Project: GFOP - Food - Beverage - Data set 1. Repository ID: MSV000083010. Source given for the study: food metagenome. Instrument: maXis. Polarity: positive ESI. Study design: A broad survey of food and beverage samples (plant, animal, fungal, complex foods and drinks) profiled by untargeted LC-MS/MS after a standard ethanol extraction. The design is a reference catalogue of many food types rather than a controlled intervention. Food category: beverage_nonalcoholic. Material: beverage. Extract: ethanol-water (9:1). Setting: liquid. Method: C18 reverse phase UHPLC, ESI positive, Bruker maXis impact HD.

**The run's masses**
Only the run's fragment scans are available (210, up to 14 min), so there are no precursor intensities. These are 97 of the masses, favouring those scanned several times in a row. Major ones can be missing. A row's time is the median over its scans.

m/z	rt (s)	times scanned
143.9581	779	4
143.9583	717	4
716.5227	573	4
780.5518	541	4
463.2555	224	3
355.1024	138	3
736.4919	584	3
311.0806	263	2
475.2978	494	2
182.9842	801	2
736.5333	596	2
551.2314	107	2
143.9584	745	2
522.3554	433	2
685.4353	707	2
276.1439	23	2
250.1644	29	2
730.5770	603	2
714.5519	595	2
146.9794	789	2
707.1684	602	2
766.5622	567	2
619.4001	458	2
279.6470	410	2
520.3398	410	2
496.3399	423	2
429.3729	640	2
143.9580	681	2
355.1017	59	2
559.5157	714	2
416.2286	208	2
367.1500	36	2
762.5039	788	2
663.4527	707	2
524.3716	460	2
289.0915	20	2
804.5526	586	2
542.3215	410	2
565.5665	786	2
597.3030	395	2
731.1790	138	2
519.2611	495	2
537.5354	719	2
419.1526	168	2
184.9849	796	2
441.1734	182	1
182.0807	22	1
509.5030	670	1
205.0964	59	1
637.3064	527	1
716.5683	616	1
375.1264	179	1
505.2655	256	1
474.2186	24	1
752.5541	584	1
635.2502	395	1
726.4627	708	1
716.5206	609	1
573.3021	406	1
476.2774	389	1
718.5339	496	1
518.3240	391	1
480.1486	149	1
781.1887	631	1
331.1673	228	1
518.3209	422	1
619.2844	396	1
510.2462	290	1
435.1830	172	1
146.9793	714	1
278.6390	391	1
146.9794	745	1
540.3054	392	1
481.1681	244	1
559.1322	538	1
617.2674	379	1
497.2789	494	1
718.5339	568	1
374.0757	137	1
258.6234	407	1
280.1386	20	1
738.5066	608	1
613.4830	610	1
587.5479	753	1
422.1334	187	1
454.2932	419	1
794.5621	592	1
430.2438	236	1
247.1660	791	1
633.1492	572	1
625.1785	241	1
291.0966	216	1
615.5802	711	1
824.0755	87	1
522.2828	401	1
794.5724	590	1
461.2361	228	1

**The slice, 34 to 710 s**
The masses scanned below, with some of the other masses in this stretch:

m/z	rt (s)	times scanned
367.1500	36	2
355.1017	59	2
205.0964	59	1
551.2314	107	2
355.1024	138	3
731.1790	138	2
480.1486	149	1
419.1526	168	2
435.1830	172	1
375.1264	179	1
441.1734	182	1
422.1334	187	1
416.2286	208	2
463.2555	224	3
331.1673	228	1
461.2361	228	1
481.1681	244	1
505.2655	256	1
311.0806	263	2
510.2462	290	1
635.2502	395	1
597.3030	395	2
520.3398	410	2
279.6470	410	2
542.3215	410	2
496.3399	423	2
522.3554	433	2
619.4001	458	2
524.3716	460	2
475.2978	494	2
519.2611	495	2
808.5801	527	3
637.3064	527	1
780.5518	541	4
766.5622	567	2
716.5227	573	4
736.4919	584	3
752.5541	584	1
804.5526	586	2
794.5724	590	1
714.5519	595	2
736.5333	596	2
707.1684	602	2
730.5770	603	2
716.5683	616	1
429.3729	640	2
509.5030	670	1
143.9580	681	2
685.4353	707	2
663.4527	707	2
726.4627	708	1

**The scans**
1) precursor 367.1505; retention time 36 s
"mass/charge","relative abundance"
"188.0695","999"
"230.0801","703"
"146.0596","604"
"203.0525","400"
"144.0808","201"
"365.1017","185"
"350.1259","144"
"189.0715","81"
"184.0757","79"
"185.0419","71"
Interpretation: Ion C17H23N2O7+, likely [M+H]+ of C17H22N2O7; structure open. Confidence 0.95.
Possible structures for C17H22N2O7 [M+H]+ (probability): Tryptophan 2-C-mannoside, NC(Cc1c(C2OC(CO)C(O)C(O)C2O)[nH]c2ccccc12)C(=O)O 0.29; 1-beta-D-Glucopyranosyl-L-tryptophan, NC(Cc1cn(C2OC(CO)C(O)C(O)C2O)c2ccccc12)C(=O)O 0.09; NC(Cc1c[nH]c2ccccc12)C(=O)OC1C(O)OC(CO)C(O)C1O 0.04; none of these 0.58

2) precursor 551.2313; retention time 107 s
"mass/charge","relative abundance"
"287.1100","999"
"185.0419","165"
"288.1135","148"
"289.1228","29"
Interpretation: Ion formula probably C22H40NaO14+. Confidence 0.70.

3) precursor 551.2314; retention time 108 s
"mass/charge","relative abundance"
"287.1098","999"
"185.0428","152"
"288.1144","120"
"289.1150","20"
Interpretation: Ion formula probably C22H40NaO14+. Confidence 0.70.

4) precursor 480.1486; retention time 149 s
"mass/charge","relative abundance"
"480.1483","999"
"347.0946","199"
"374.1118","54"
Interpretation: Likely amygdalin, N#CC(OC1OC(COC2OC(CO)C(O)C(O)C2O)C(O)C(O)C1O)c1ccccc1 or a close isomer (C20H27NO11, [M+Na]+). Confidence 0.87. Class: Organooxygen compounds.
Possible structures for C20H27NO11 [M+Na]+ (probability): amygdalin, N#CC(OC1OC(COC2OC(CO)C(O)C(O)C2O)C(O)C(O)C1O)c1ccccc1 0.20; N#CC(OC1OC(CO)C(OC2OC(CO)C(O)C(O)C2O)C(O)C1O)c1ccccc1 0.04; none of these 0.76

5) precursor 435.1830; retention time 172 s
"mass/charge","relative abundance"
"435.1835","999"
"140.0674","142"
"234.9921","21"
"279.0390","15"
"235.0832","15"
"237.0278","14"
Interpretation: Ion formula probably C17H32NaO11+. Another ion of the same compound would help confirm this.

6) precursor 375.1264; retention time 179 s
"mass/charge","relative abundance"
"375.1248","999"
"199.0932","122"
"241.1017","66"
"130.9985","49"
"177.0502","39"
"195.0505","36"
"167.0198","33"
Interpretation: Losses from the precursor: C6H8O6 to 199.0932. Ion C14H24NaO10+, likely [M+Na]+ of C14H24O10; structure open.

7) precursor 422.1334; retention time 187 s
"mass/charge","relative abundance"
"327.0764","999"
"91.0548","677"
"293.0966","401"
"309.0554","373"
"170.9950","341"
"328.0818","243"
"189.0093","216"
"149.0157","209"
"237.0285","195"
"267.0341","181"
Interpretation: Ion formula probably C20H21N3NaO6+. Another ion of the same compound would help confirm this. Confidence 0.73.

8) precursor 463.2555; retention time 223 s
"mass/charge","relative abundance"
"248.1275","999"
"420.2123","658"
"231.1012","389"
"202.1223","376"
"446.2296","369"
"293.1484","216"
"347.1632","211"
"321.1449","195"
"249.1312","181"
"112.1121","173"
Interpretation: Losses from the precursor: NH3 to 446.2296. Ion C23H35N4O6+, likely [M+H]+ of C23H34N4O6; structure open. Confidence 0.81.

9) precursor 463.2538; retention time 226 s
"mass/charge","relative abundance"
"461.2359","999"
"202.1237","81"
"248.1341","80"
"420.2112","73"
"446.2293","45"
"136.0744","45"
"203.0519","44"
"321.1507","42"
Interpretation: Ion formula C23H35N4O6+; adduct and structure open. A better scan would help confirm this.

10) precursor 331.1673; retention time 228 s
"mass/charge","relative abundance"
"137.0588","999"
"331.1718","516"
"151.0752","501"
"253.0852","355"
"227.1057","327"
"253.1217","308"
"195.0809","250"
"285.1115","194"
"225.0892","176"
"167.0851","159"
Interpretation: Reads as calcium adduct ion (CaC15H28N2O2Na+). Confidence 0.53.

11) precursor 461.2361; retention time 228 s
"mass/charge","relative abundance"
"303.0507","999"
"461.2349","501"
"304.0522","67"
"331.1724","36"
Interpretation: Ion formula probably C21H34N4NaO6+. Another ion of the same compound would help confirm this. Some main peaks are unassigned, so the spectrum may be mixed.

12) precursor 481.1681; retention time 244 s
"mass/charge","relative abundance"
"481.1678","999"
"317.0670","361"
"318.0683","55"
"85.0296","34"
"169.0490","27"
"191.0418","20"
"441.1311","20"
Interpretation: Ion formula C21H30NaO11+; adduct and structure open. Another ion of the same compound would help confirm this.

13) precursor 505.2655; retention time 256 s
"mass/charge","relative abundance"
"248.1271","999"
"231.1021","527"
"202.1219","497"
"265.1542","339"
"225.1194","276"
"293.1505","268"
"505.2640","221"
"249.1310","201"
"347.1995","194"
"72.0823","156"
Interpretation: Ion C25H37N4O7+, likely [M+H]+ of C25H36N4O7; structure open. Confidence 0.88.
Possible structures for C25H36N4O7 [M+H]+ (probability): CC(=O)NC(C)C(=O)NC1C(=O)NC(C(C)C)C(=O)NC(C(=O)O)Cc2ccc(cc2)OC1C(C)C (in silico) 0.11; none of these 0.89

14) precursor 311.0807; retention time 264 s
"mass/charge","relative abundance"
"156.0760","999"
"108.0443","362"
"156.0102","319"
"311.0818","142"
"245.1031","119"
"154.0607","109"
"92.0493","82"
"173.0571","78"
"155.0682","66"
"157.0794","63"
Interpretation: Likely Sulfadimethoxine, COc1cc(NS(=O)(=O)c2ccc(N)cc2)nc(OC)n1 (C12H14N4O4S, [M+H]+). Confidence 0.79.
Possible structures for C12H14N4O4S [M+H]+ (probability): Sulfadimethoxine, COc1cc(NS(=O)(=O)c2ccc(N)cc2)nc(OC)n1 0.79; sulphamoprine, COc1cc(OC)nc(NS(=O)(=O)c2ccc(N)cc2)n1 0.09; Sulfadoxine, COc1ncnc(NS(=O)(=O)c2ccc(N)cc2)c1OC 0.05; none of these 0.07

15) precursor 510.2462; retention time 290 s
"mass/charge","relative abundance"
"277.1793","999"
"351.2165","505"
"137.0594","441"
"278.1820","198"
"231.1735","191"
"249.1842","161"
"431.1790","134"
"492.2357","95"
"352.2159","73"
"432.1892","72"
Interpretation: Formula candidates: C24H36N3O9+ 0.12. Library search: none.

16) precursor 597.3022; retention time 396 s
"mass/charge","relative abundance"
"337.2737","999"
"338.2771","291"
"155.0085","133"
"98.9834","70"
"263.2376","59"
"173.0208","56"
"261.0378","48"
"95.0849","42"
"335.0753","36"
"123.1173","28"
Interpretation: A weak lead: LPI 18:2, C27H49O12P, [M+H]+. Confidence 0.67.

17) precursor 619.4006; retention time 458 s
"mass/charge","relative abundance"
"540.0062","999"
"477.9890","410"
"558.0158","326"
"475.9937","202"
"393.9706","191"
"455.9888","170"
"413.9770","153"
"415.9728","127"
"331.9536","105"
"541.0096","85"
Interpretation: Ion formula probably C30H60NaO11+. Some main peaks are unassigned, so the spectrum may be mixed.

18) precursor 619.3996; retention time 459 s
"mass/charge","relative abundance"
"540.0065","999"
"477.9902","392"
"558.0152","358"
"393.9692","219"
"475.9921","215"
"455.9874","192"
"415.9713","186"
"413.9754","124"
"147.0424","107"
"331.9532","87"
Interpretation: Ion formula probably C30H60NaO11+. Some main peaks are unassigned, so the spectrum may be mixed.

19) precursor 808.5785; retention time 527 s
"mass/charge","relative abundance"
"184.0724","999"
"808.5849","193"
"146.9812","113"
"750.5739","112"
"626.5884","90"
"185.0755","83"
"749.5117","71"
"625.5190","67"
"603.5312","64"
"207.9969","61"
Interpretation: A weak lead: PC 38:6, C46H80NO8P, [M+H]+. What was isolated is the M+2 isotope of that ion. Confidence 0.54.

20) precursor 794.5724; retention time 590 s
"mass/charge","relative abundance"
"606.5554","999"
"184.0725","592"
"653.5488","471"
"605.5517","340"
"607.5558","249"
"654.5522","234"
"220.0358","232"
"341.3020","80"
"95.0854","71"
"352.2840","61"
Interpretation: Losses from the precursor: C2H8NO4P to 653.5488. Ion formula probably C45H81NO8P+. Confidence 0.89.

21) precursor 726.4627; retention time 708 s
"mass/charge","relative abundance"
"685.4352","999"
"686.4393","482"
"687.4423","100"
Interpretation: Formula candidates: C35H68NO14+ 0.15. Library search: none.

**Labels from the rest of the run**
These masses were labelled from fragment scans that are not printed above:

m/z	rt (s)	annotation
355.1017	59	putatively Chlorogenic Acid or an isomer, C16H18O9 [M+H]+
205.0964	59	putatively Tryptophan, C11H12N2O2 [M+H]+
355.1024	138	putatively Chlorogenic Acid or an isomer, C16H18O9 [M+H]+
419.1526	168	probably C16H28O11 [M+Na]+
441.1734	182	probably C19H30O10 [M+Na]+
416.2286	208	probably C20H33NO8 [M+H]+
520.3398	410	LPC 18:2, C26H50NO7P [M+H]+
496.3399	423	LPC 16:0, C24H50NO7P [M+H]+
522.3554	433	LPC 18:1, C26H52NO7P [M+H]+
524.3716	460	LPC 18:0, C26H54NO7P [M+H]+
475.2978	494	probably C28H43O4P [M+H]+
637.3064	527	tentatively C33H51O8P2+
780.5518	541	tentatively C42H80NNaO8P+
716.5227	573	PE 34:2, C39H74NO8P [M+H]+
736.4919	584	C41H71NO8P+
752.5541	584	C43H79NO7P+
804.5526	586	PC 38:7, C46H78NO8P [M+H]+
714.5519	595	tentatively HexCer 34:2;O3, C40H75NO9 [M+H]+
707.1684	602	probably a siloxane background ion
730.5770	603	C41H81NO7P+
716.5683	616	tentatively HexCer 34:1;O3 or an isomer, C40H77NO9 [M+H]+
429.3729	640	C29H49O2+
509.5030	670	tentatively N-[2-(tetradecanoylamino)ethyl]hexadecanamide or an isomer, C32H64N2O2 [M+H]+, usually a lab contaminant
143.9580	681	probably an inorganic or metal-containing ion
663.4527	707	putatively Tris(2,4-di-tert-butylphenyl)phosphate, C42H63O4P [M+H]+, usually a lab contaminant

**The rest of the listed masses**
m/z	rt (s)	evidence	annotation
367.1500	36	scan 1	probably C17H22N2O7 [M+H]+
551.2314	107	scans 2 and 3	tentatively C22H40NaO14+
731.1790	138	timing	probably [2M+Na]+ of the molecule that gives 355.1024 (putatively Chlorogenic Acid or an isomer)
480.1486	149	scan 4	likely amygdalin or an isomer, C20H27NO11 [M+Na]+
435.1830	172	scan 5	tentatively C17H32NaO11+
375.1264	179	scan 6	probably C14H24O10 [M+Na]+
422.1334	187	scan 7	tentatively C20H21N3NaO6+
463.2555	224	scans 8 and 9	probably C23H34N4O6 [M+H]+
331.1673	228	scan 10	probably a calcium adduct ion
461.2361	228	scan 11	tentatively C21H34N4NaO6+ (the spectrum may be mixed)
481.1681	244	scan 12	probably C21H30NaO11+
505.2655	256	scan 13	probably C25H36N4O7 [M+H]+
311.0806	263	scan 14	likely Sulfadimethoxine, C12H14N4O4S [M+H]+, often an added standard
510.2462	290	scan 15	unassigned
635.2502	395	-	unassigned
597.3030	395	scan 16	tentatively LPI 18:2, C27H49O12P [M+H]+
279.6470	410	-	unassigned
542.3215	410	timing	probably [M+Na]+ of the molecule that gives 520.3398 (LPC 18:2)
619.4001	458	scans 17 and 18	tentatively C30H60NaO11+ (the spectrum may be mixed)
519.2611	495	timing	probably [M+2Na-H]+ of the molecule that gives 475.2978 (C28H43O4P)
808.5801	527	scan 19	perhaps an isotope peak of C46H81NO8P+
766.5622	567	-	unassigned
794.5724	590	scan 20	tentatively C45H81NO8P+
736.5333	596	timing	probably [M+Na]+ of the molecule that gives 714.5519 (tentatively HexCer 34:2;O3)
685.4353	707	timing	probably [M+Na]+ of the molecule that gives 663.4527 (putatively Tris(2,4-di-tert-butylphenyl)phosphate), usually a lab contaminant
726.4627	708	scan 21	unassigned

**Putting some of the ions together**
- At 138 s, 2 masses probably come from one molecule, putatively Chlorogenic Acid or an isomer (C16H18O9): 355.1024 [M+H]+ and 731.1790 [2M+Na]+.
- At 410 s, 2 masses probably come from one molecule, LPC 18:2 (C26H50NO7P): 520.3398 [M+H]+ and 542.3215 [M+Na]+.
- At 494 s, 2 masses probably come from one molecule, C28H43O4P: 475.2978 [M+H]+ and 519.2611 [M+2Na-H]+.
- At 595 s, 2 masses probably come from one molecule, tentatively HexCer 34:2;O3 (C40H75NO9): 714.5519 [M+H]+ and 736.5333 [M+Na]+.
- At 707 s, 2 masses probably come from one molecule, putatively Tris(2,4-di-tert-butylphenyl)phosphate (C42H63O4P), usually a lab contaminant: 663.4527 [M+H]+ and 685.4353 [M+Na]+.